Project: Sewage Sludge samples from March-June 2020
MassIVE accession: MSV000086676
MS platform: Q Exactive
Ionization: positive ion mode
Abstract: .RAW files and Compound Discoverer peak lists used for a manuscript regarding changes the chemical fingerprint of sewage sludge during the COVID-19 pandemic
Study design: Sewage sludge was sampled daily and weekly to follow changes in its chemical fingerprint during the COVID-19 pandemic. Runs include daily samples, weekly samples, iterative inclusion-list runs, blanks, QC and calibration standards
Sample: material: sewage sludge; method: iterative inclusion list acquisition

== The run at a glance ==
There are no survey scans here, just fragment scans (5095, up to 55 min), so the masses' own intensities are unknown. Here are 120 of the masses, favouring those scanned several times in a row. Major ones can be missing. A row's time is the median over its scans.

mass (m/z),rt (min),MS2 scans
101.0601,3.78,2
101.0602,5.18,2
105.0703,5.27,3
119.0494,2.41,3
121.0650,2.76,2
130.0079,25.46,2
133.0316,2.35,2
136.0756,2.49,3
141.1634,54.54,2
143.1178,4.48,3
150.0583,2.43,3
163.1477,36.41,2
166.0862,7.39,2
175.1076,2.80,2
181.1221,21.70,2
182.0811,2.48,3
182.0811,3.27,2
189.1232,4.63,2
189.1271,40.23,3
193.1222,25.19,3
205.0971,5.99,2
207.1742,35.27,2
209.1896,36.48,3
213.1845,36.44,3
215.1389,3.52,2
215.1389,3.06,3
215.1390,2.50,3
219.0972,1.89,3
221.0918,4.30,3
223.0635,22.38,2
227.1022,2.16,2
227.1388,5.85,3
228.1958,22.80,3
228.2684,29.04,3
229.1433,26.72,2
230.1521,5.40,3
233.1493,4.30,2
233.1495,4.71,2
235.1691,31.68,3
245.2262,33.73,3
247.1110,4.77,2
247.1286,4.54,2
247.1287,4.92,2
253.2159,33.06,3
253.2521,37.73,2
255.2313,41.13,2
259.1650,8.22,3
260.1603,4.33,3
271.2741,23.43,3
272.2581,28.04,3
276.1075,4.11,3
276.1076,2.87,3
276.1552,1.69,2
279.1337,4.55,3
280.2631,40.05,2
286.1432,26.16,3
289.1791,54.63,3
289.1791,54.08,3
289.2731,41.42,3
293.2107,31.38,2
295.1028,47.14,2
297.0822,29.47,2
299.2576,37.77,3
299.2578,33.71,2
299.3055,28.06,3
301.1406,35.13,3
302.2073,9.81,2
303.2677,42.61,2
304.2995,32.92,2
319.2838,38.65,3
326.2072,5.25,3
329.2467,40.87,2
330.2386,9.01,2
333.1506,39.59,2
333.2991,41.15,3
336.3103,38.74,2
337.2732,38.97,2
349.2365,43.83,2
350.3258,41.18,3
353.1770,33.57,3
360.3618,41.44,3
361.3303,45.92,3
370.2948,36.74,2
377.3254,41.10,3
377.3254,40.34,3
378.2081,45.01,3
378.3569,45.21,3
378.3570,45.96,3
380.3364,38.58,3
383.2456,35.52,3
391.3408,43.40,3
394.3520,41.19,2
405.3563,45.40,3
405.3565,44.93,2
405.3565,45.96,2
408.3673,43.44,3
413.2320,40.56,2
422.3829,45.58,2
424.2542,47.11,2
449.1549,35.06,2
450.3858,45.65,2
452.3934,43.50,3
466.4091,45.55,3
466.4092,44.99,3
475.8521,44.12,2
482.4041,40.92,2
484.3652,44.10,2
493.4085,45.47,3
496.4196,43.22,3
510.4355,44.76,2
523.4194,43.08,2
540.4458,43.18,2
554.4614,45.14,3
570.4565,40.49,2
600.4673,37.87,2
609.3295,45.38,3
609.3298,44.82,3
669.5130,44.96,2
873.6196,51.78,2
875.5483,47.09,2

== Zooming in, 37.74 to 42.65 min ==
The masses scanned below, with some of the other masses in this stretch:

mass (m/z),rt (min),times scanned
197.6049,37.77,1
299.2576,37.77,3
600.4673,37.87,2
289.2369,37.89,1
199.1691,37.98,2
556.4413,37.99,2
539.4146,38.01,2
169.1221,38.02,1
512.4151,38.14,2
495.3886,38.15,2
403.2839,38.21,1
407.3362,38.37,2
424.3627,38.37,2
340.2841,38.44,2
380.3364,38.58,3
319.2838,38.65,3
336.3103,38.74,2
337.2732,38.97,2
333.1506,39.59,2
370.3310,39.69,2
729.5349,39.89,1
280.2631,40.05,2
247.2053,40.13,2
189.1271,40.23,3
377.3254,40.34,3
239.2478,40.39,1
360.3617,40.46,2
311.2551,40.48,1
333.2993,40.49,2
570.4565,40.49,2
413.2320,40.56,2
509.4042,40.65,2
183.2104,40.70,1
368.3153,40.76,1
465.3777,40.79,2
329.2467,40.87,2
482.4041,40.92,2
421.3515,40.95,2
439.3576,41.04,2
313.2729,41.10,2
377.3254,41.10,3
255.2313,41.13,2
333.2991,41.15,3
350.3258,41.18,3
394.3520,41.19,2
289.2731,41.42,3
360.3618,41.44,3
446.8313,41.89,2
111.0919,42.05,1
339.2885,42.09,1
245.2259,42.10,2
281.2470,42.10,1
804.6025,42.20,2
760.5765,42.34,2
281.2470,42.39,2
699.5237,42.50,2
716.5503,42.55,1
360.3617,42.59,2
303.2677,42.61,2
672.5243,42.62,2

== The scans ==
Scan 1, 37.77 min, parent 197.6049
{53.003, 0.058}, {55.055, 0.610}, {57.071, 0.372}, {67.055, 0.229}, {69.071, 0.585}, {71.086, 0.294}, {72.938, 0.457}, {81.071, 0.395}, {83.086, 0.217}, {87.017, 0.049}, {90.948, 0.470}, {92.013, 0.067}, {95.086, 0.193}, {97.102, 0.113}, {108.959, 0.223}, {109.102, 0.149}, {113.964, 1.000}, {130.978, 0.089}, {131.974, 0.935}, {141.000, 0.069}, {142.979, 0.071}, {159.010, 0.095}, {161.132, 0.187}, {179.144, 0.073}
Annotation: Formula: undetermined. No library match.

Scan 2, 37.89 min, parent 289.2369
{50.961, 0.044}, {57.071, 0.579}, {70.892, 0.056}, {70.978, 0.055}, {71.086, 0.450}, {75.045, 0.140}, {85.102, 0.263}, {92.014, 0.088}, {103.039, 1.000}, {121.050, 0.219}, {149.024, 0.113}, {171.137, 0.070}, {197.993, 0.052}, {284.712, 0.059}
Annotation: Likely formula C16H32O4 ([M+H]+, ion C16H33O4+). Confidence 0.95.
Candidates for C16H32O4 [M+H]+, with the chance of each:
dodecyl 2-(2-hydroxyethoxy)acetate, CCCCCCCCCCCCOC(=O)COCCO: 0.12
other: 0.88
Assigned peaks:
57.071 C4H9+
71.086 C5H11+
75.045 C3H7O2+
85.102 C6H13+
103.039 C4H7O3+ (loss of C12H26O)
121.050 C4H9O4+ (loss of C12H24)

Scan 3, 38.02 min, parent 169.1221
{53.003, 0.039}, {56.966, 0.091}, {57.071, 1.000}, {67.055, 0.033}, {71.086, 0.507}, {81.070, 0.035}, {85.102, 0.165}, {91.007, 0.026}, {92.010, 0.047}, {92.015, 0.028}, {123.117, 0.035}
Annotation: The ion is C10H17O2+. Confidence 0.97.
Assigned peaks:
57.071 C4H9+ (loss of C6H8O2)
71.086 C5H11+ (loss of C5H6O2)
85.102 C6H13+ (loss of C4H4O2)

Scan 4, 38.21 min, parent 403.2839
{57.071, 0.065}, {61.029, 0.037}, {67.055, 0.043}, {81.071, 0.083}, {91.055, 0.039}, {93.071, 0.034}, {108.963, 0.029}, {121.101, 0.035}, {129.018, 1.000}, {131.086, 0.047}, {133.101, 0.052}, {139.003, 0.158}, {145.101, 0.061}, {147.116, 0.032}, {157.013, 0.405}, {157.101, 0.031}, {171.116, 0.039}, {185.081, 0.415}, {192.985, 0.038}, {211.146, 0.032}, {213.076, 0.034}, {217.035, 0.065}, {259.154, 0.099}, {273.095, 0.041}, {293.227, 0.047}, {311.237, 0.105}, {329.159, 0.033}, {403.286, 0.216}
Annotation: Small ions: 145.101 C11H13+, 133.101 C10H13+, 81.071 C6H9+. Formula: undetermined. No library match.

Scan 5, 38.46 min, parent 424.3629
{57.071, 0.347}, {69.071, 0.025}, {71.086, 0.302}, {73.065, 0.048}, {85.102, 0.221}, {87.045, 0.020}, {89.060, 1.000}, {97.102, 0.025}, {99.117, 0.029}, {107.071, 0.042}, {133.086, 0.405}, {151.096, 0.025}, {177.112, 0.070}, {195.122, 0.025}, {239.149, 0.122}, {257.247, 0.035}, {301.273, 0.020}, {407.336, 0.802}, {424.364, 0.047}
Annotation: Likely Laureth-5, CCCCCCCCCCCCOCCOCCOCCOCCOCCO or a close isomer (C22H46O6, [M+NH4]+). Confidence 0.75.
Assigned peaks:
57.071 C4H9+
71.086 C5H11+
73.065 C4H9O+
85.102 C6H13+
107.071 C4H11O3+
239.149 C10H23O6+ (loss of C12H27N)
424.364 C22H50NO6+ precursor

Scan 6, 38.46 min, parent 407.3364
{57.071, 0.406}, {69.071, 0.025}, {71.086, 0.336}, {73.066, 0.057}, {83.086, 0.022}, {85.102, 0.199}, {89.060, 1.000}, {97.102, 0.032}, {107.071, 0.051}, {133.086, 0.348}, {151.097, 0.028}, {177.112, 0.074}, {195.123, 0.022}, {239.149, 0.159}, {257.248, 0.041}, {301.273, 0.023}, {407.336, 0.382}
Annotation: Appears at about the same time as scan 5, and the two masses fit one molecule, C22H46O6, as [M+NH4]+ there and [M+H]+ here. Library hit: Laureth-5; C22H46O6; [M+H]+; CCCCCCCCCCCCOCCOCCOCCOCCOCCO. The spectrum does not place double bonds or branches. Belongs to Organic oxygen compounds > Organooxygen compounds.
Assigned peaks:
57.071 C4H9+
69.071 C5H9+
71.086 C5H11+
73.066 C4H9O+
83.086 C6H11+
85.102 C6H13+
97.102 C7H13+
151.097 C6H15O4+
195.123 C8H19O5+
239.149 C10H23O6+ (loss of C12H24)
407.336 C22H47O6+ precursor

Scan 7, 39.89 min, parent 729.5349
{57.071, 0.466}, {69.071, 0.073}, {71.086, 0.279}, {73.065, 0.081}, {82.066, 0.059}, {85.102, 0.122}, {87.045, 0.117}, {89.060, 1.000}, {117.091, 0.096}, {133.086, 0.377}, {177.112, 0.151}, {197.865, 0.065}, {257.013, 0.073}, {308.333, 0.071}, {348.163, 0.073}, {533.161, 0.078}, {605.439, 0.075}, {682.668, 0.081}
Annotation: Likely formula C37H76O13 ([M+H]+, ion C37H77O13+). Confidence 0.96. Class: Organooxygen compounds.
Assigned peaks:
57.071 C4H9+
69.071 C5H9+
71.086 C5H11+
73.065 C4H9O+
85.102 C6H13+
87.045 C4H7O2+
89.060 C4H9O2+
117.091 C6H13O2+
133.086 C6H13O3+
177.112 C8H17O4+

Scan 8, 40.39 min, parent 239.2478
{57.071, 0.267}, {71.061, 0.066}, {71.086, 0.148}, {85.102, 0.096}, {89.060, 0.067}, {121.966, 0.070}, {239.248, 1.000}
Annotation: Likely formula C15H30N2 ([M+H]+, ion C15H31N2+). Confidence 0.94. Class: Organonitrogen compounds.
Candidates for C15H30N2 [M+H]+, with the chance of each:
3-(dodecylamino)propanenitrile, CCCCCCCCCCCCNCCC#N: 0.18
other: 0.82
Assigned peaks:
57.071 C4H9+ (loss of C11H22N2)
71.061 C3H7N2+ (loss of C12H24)
71.086 C5H11+ (loss of C10H20N2)
85.102 C6H13+ (loss of C9H18N2)
239.248 C15H31N2+ precursor

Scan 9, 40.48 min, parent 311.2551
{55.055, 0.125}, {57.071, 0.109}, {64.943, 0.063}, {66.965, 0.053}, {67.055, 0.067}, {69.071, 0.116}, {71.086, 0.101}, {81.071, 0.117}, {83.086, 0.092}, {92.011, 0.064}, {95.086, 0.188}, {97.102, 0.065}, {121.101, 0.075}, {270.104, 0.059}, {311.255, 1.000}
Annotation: Likely formula C17H36O3 ([M+Na]+, ion C17H36NaO3+). Confidence 0.93. Class: Organooxygen compounds. Another ion of the same compound would help confirm this.
Assigned peaks:
55.055 C4H7+
57.071 C4H9+
67.055 C5H7+
69.071 C5H9+
71.086 C5H11+
81.071 C6H9+
83.086 C6H11+
95.086 C7H11+
97.102 C7H13+
121.101 C9H13+
311.255 C17H36NaO3+ precursor

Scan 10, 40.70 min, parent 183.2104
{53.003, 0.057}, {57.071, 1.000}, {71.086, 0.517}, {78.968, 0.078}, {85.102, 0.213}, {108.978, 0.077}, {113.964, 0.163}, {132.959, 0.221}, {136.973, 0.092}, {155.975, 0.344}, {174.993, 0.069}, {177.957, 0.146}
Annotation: The ion is C13H27+. Confidence 1.00.
Assigned peaks:
57.071 C4H9+ (loss of C9H18)
71.086 C5H11+ (loss of C8H16)
85.102 C6H13+ (loss of C7H14)

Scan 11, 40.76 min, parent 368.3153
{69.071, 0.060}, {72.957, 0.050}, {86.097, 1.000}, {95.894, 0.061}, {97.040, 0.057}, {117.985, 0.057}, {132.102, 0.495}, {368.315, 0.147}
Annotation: [M+H]+ of FA 16:1 amide of leucine, C22H41NO3. Confidence 0.93.
Assigned peaks:
69.071 C5H9+
86.097 C5H12N+
132.102 C6H14NO2+
368.315 C22H42NO3+ precursor

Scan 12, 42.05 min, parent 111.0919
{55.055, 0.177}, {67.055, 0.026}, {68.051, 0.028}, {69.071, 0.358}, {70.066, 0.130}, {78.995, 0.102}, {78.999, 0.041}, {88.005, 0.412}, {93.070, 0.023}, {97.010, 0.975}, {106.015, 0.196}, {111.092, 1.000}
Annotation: Ion formula probably C6H11N2+.

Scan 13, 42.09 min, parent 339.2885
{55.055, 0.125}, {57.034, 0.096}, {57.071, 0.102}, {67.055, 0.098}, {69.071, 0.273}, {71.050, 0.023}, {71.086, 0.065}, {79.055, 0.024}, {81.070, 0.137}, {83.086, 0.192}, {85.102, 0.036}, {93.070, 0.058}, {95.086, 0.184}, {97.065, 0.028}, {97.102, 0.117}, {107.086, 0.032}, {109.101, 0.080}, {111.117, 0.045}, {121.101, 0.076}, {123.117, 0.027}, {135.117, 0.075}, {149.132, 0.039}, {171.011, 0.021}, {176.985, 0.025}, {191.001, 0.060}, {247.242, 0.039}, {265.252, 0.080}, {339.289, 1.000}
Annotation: The ion is C21H39O3+. Confidence 1.00. Class: Glycerolipids.
Assigned peaks:
55.055 C4H7+
57.034 C3H5O+
57.071 C4H9+
67.055 C5H7+
69.071 C5H9+
71.050 C4H7O+
71.086 C5H11+
79.055 C6H7+
81.070 C6H9+
83.086 C6H11+
85.102 C6H13+
93.070 C7H9+
95.086 C7H11+
97.065 C6H9O+
97.102 C7H13+
107.086 C8H11+
109.101 C8H13+
111.117 C8H15+
121.101 C9H13+
123.117 C9H15+
135.117 C10H15+
149.132 C11H17+ (loss of C10H22O3)
247.242 C18H31+ (loss of C3H8O3)
339.289 C21H39O3+ precursor

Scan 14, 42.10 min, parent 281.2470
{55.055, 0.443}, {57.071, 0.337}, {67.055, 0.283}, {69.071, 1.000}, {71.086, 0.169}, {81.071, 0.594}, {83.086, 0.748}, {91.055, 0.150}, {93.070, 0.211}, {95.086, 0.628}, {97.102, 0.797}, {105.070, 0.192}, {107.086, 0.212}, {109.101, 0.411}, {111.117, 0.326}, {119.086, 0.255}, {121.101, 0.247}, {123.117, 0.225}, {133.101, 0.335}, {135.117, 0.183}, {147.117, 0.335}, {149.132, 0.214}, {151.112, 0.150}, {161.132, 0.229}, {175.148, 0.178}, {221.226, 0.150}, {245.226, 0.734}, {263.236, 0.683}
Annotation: The ion is C18H33O2+. Confidence 1.00. Class: Fatty Acyls.
Assigned peaks:
55.055 C4H7+
57.071 C4H9+
67.055 C5H7+
69.071 C5H9+
71.086 C5H11+
81.071 C6H9+
83.086 C6H11+ (loss of C12H22O2)
91.055 C7H7+
93.070 C7H9+ (loss of C11H24O2)
95.086 C7H11+ (loss of C11H22O2)
97.102 C7H13+ (loss of C11H20O2)
105.070 C8H9+
107.086 C8H11+ (loss of C10H22O2)
109.101 C8H13+ (loss of C10H20O2)
111.117 C8H15+ (loss of C10H18O2)
119.086 C9H11+
121.101 C9H13+ (loss of C9H20O2)
123.117 C9H15+ (loss of C9H18O2)
133.101 C10H13+
135.117 C10H15+ (loss of C8H18O2)
147.117 C11H15+
149.132 C11H17+ (loss of C7H16O2)
151.112 C10H15O+ (loss of C8H18O)
221.226 C16H29+ (loss of C2H4O2)
245.226 C18H29+ (loss of 2 H2O)

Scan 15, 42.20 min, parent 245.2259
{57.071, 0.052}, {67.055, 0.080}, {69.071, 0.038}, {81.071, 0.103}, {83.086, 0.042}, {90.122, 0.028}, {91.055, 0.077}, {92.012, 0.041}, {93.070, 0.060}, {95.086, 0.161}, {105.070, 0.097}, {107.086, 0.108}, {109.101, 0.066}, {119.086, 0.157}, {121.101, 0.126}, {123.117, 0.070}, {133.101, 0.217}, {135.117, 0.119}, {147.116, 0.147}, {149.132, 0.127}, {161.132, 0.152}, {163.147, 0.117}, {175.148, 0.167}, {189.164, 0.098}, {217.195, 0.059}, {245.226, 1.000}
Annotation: The ion is C18H29+. Confidence 1.00.
Candidates for C18H30O [M+H-H2O]+, with the chance of each:
octadeca-7,9,12,15-tetraen-6-ol, CCC=CCC=CCC=CC=CC(O)CCCCC: 0.19
octadeca-6,10,12,15-tetraen-9-ol, CCC=CCC=CC=CC(O)CC=CCCCCC: 0.14
octadeca-4,6,9,12-tetraen-3-ol, CCCCCC=CCC=CCC=CC=CC(O)CC: 0.03
other: 0.64
Assigned peaks:
57.071 C4H9+ (loss of C14H20)
67.055 C5H7+ (loss of C13H22)
69.071 C5H9+ (loss of C13H20)
81.071 C6H9+ (loss of C12H20)
83.086 C6H11+ (loss of C12H18)
91.055 C7H7+ (loss of C11H22)
93.070 C7H9+ (loss of C11H20)
95.086 C7H11+ (loss of C11H18)
105.070 C8H9+ (loss of C10H20)
107.086 C8H11+ (loss of C10H18)
109.101 C8H13+ (loss of C10H16)
119.086 C9H11+ (loss of C9H18)
121.101 C9H13+ (loss of C9H16)
123.117 C9H15+ (loss of C9H14)
133.101 C10H13+ (loss of C8H16)
135.117 C10H15+ (loss of C8H14)
147.116 C11H15+ (loss of C7H14)
149.132 C11H17+ (loss of C7H12)
161.132 C12H17+ (loss of C6H12)
189.164 C14H21+ (loss of C4H8)
217.195 C16H25+ (loss of C2H4)
245.226 C18H29+ precursor

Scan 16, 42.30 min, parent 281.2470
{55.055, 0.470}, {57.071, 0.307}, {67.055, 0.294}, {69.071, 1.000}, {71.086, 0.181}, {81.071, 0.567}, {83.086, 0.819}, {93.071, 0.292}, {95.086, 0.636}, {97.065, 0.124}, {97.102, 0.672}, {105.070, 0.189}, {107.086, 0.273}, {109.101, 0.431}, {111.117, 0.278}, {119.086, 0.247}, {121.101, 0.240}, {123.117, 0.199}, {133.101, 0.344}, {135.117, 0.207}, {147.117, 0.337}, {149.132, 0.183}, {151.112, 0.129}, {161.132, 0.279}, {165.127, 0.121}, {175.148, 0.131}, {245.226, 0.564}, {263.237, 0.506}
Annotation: The ion is C18H33O2+. Confidence 1.00. Class: Fatty Acyls.
Assigned peaks:
55.055 C4H7+
57.071 C4H9+
67.055 C5H7+
69.071 C5H9+
71.086 C5H11+
81.071 C6H9+
83.086 C6H11+ (loss of C12H22O2)
93.071 C7H9+ (loss of C11H24O2)
95.086 C7H11+ (loss of C11H22O2)
97.065 C6H9O+ (loss of C12H24O)
97.102 C7H13+ (loss of C11H20O2)
105.070 C8H9+
107.086 C8H11+ (loss of C10H22O2)
109.101 C8H13+ (loss of C10H20O2)
111.117 C8H15+ (loss of C10H18O2)
119.086 C9H11+
121.101 C9H13+ (loss of C9H20O2)
123.117 C9H15+ (loss of C9H18O2)
133.101 C10H13+
135.117 C10H15+ (loss of C8H18O2)
147.117 C11H15+
149.132 C11H17+ (loss of C7H16O2)
151.112 C10H15O+ (loss of C8H18O)
165.127 C11H17O+ (loss of C7H16O)
263.237 C18H31O+ (loss of H2O)

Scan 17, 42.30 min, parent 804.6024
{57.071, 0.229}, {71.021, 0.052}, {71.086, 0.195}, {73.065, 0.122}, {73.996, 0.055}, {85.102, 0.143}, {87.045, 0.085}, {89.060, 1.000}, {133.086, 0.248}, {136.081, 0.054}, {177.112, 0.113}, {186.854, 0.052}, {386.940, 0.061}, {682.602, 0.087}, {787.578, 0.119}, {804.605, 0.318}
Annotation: Likely formula C40H82O14 ([M+NH4]+, ion C40H86NO14+). Confidence 0.93.
Candidates for C40H82O14 [M+NH4]+, with the chance of each:
CCCCCCCCCCCCCCOCCOCCOCCOCCOCCOCCOCCOCCOCCOCCOCCOCCOCCO: 0.51
other: 0.49
Assigned peaks:
57.071 C4H9+
71.086 C5H11+
73.065 C4H9O+
85.102 C6H13+
87.045 C4H7O2+
89.060 C4H9O2+
133.086 C6H13O3+
177.112 C8H17O4+
787.578 C40H83O14+ (loss of NH3)
804.605 C40H86NO14+ precursor

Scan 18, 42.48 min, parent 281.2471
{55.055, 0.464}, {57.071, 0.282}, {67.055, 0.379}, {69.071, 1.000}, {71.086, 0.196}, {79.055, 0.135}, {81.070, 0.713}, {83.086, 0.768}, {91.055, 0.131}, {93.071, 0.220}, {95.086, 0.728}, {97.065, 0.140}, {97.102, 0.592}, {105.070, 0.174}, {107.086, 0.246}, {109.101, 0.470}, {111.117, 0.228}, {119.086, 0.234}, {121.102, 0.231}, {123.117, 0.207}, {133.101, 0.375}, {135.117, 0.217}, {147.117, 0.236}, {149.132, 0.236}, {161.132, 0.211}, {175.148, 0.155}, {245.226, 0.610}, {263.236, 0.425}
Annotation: The ion is C18H33O2+. Confidence 1.00.
Assigned peaks:
55.055 C4H7+
57.071 C4H9+
67.055 C5H7+
69.071 C5H9+
71.086 C5H11+
79.055 C6H7+
81.070 C6H9+
83.086 C6H11+ (loss of C12H22O2)
91.055 C7H7+
93.071 C7H9+ (loss of C11H24O2)
95.086 C7H11+ (loss of C11H22O2)
97.065 C6H9O+ (loss of C12H24O)
97.102 C7H13+ (loss of C11H20O2)
105.070 C8H9+
107.086 C8H11+ (loss of C10H22O2)
109.101 C8H13+ (loss of C10H20O2)
111.117 C8H15+ (loss of C10H18O2)
119.086 C9H11+
121.102 C9H13+ (loss of C9H20O2)
123.117 C9H15+ (loss of C9H18O2)
133.101 C10H13+
135.117 C10H15+ (loss of C8H18O2)
147.117 C11H15+
149.132 C11H17+ (loss of C7H16O2)

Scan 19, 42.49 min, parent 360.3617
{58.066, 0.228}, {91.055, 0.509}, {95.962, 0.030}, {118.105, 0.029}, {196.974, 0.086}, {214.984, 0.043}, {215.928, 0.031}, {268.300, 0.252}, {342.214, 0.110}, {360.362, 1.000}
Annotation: Cetalkonium, CCCCCCCCCCCCCCCC[N+](C)(C)Cc1ccccc1 or a close isomer (C25H46N, [M]+). Confidence 0.94.
Assigned peaks:
58.066 C3H8N+
91.055 C7H7+
268.300 C18H38N+ (loss of C7H8)
360.362 C25H46N+ precursor

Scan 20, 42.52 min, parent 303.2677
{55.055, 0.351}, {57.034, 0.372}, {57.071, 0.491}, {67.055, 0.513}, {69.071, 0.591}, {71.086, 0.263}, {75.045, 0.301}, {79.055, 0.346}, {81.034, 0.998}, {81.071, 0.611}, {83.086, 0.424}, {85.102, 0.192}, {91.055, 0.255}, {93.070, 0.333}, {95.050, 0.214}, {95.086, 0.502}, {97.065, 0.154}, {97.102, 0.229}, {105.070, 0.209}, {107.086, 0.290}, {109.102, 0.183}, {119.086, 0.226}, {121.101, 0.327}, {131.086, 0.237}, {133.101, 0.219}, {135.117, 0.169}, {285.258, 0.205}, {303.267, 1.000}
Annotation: The ion is C21H35O+. Confidence 1.00.
Candidates for C21H34O [M+H]+, with the chance of each:
2-[(8Z,11Z)-heptadeca-8,11-dienyl]furan, CCCCCC=CCC=CCCCCCCCc1ccco1: 0.11
other: 0.89
Assigned peaks:
55.055 C4H7+
57.034 C3H5O+
57.071 C4H9+
67.055 C5H7+
69.071 C5H9+
71.086 C5H11+
79.055 C6H7+
81.034 C5H5O+
81.071 C6H9+
83.086 C6H11+
85.102 C6H13+
91.055 C7H7+
93.070 C7H9+
95.050 C6H7O+
95.086 C7H11+
97.065 C6H9O+
97.102 C7H13+
105.070 C8H9+ (loss of C13H26O)
107.086 C8H11+ (loss of C13H24O)
109.102 C8H13+ (loss of C13H22O)
119.086 C9H11+ (loss of C12H24O)
121.101 C9H13+ (loss of C12H22O)
131.086 C10H11+ (loss of C11H24O)
133.101 C10H13+ (loss of C11H22O)
135.117 C10H15+ (loss of C11H20O)
285.258 C21H33+ (loss of H2O)
303.267 C21H35O+ precursor

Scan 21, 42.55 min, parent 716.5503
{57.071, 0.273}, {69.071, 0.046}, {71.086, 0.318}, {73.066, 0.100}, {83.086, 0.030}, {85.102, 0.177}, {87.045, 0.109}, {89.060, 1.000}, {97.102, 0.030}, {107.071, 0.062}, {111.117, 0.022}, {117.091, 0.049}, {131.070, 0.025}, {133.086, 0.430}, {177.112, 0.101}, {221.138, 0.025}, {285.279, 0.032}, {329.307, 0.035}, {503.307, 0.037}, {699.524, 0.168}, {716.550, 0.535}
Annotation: [M+NH4]+ of C36H74O12; a weak lead is CCCCCCCCCCCCCCOCCOCCOCCOCCOCCOCCOCCOCCOCCOCCOCCO or something close to it. Confidence 0.56. Class: Organooxygen compounds.
Assigned peaks:
57.071 C4H9+
69.071 C5H9+
71.086 C5H11+
73.066 C4H9O+
85.102 C6H13+
87.045 C4H7O2+
89.060 C4H9O2+
107.071 C4H11O3+
117.091 C6H13O2+
133.086 C6H13O3+
177.112 C8H17O4+
716.550 C36H78NO12+ precursor

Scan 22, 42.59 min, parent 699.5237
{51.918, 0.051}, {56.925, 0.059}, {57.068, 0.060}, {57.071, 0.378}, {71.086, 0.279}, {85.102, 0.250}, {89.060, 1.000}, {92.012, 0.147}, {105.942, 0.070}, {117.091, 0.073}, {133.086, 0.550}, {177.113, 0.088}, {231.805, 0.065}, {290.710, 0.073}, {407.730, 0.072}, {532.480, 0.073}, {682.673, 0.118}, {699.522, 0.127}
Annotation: Elutes with scan 21, and together they fit one molecule, C36H74O12, as [M+NH4]+ there and [M+H]+ here. So this ion is probably C36H75O12+.
Candidates for C36H74O12 [M+H]+, with the chance of each:
CCCCCCCCCCCCCCOCCOCCOCCOCCOCCOCCOCCOCCOCCOCCOCCO: 0.53
CCCCCCCCCCCCOCCCCOCCOCCOCCOCCOCCOCCOCCOCCOCCOCCO: 0.04
other: 0.43
Assigned peaks:
57.071 C4H9+
71.086 C5H11+
85.102 C6H13+
89.060 C4H9O2+
117.091 C6H13O2+
133.086 C6H13O3+
177.113 C8H17O4+
699.522 C36H75O12+ precursor

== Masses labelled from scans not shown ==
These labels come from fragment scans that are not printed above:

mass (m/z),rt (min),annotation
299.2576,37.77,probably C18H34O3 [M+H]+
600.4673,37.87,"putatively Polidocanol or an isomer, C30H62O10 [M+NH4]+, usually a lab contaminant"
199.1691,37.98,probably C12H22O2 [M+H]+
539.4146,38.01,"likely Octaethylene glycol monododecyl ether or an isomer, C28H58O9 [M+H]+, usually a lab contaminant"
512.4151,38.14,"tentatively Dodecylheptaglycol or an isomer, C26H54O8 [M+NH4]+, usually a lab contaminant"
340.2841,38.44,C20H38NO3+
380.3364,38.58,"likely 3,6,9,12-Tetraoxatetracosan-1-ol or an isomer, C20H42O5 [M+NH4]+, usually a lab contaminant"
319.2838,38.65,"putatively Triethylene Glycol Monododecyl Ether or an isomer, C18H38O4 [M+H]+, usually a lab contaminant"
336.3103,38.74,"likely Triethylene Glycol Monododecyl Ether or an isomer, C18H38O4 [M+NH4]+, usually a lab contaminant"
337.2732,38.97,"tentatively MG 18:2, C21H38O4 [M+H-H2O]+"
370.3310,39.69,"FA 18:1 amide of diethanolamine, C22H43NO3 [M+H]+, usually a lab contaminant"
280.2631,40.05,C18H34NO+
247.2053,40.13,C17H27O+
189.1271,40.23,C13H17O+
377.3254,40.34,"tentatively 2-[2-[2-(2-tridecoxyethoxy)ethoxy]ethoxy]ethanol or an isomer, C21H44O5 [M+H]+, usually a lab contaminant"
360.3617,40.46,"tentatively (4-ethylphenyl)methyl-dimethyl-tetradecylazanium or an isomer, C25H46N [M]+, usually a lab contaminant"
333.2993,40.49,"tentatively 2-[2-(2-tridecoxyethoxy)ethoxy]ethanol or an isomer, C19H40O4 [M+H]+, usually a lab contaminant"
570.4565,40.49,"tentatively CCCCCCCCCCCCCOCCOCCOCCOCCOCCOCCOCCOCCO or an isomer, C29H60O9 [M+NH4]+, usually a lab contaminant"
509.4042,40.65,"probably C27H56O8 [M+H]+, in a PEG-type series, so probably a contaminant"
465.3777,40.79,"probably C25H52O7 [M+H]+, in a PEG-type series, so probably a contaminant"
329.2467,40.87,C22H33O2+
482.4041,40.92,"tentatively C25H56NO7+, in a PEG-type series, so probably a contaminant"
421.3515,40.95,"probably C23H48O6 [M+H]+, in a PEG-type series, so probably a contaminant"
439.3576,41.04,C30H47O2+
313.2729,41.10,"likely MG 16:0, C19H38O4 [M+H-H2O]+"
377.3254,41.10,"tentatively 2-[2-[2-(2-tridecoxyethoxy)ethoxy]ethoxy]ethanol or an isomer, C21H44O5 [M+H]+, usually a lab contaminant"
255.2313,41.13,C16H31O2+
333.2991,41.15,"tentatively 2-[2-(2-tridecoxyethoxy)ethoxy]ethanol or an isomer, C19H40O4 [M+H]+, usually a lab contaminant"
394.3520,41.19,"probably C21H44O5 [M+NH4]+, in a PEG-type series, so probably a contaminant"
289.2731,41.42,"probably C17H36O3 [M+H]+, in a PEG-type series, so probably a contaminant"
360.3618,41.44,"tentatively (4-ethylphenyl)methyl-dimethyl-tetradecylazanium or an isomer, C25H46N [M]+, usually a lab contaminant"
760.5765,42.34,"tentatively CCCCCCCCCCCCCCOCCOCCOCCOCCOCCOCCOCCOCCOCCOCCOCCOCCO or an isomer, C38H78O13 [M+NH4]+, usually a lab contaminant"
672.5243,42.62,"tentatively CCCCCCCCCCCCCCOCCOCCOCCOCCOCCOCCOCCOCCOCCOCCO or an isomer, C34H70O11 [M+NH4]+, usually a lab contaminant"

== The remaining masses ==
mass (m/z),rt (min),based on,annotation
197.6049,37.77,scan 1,unknown
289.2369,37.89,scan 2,probably C16H32O4 [M+H]+
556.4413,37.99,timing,"probably [M+NH4]+ of the molecule that gives 539.4146 (likely Octaethylene glycol monododecyl ether or an isomer), usually a lab contaminant"
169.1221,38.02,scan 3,C10H17O2+
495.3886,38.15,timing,"probably [M+H]+ of the molecule that gives 512.4151 (tentatively Dodecylheptaglycol or an isomer), usually a lab contaminant"
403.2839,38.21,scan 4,unknown
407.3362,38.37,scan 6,"putatively Laureth-5 or an isomer, C22H46O6 [M+H]+, usually a lab contaminant"
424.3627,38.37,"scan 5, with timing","probably [M+NH4]+ of the molecule that gives 407.3362 (putatively Laureth-5 or an isomer), usually a lab contaminant"
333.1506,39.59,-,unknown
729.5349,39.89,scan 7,probably C37H76O13 [M+H]+
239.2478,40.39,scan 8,probably C15H30N2 [M+H]+
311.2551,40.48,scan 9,probably C17H36O3 [M+Na]+
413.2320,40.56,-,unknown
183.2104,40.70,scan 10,C13H27+
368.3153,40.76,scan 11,"FA 16:1 amide of leucine, C22H41NO3 [M+H]+"
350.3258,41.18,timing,"probably [M+NH4]+ of the molecule that gives 333.2991 (tentatively 2-[2-(2-tridecoxyethoxy)ethoxy]ethanol or an isomer), usually a lab contaminant"
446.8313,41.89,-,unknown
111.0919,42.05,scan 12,tentatively C6H11N2+
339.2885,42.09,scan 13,C21H39O3+
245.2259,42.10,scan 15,C18H29+
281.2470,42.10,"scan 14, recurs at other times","C18H33O2+ (perhaps background, or a peak's tail)"
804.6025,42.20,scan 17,"probably C40H82O14 [M+NH4]+, in a PEG-type series, so probably a contaminant"
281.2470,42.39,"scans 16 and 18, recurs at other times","C18H33O2+ (perhaps background, or a peak's tail)"
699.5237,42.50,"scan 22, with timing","probably [M+H]+ of the molecule that gives 716.5503 (C36H74O12), usually a lab contaminant"
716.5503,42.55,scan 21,"tentatively CCCCCCCCCCCCCCOCCOCCOCCOCCOCCOCCOCCOCCOCCOCCOCCO or an isomer, C36H74O12 [M+NH4]+, usually a lab contaminant"
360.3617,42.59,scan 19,"Cetalkonium or an isomer, C25H46N [M]+, usually a lab contaminant"
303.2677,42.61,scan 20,C21H35O+

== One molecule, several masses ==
- At 38.01 min, 2 masses probably come from one molecule, likely Octaethylene glycol monododecyl ether or an isomer (C28H58O9), usually a lab contaminant: 539.4146 [M+H]+ and 556.4413 [M+NH4]+.
- At 38.14 min, 2 masses probably come from one molecule, tentatively Dodecylheptaglycol or an isomer (C26H54O8), usually a lab contaminant: 512.4151 [M+NH4]+ and 495.3886 [M+H]+.
- At 38.37 min, 2 masses probably come from one molecule, putatively Laureth-5 or an isomer (C22H46O6), usually a lab contaminant: 407.3362 [M+H]+ and 424.3627 [M+NH4]+.
- At 41.15 min, 2 masses probably come from one molecule, tentatively 2-[2-(2-tridecoxyethoxy)ethoxy]ethanol or an isomer (C19H40O4), usually a lab contaminant: 333.2991 [M+H]+ and 350.3258 [M+NH4]+.
- At 42.55 min, 2 masses probably come from one molecule, tentatively CCCCCCCCCCCCCCOCCOCCOCCOCCOCCOCCOCCOCCOCCOCCOCCO or an isomer (C36H74O12), usually a lab contaminant: 716.5503 [M+NH4]+ and 699.5237 [M+H]+.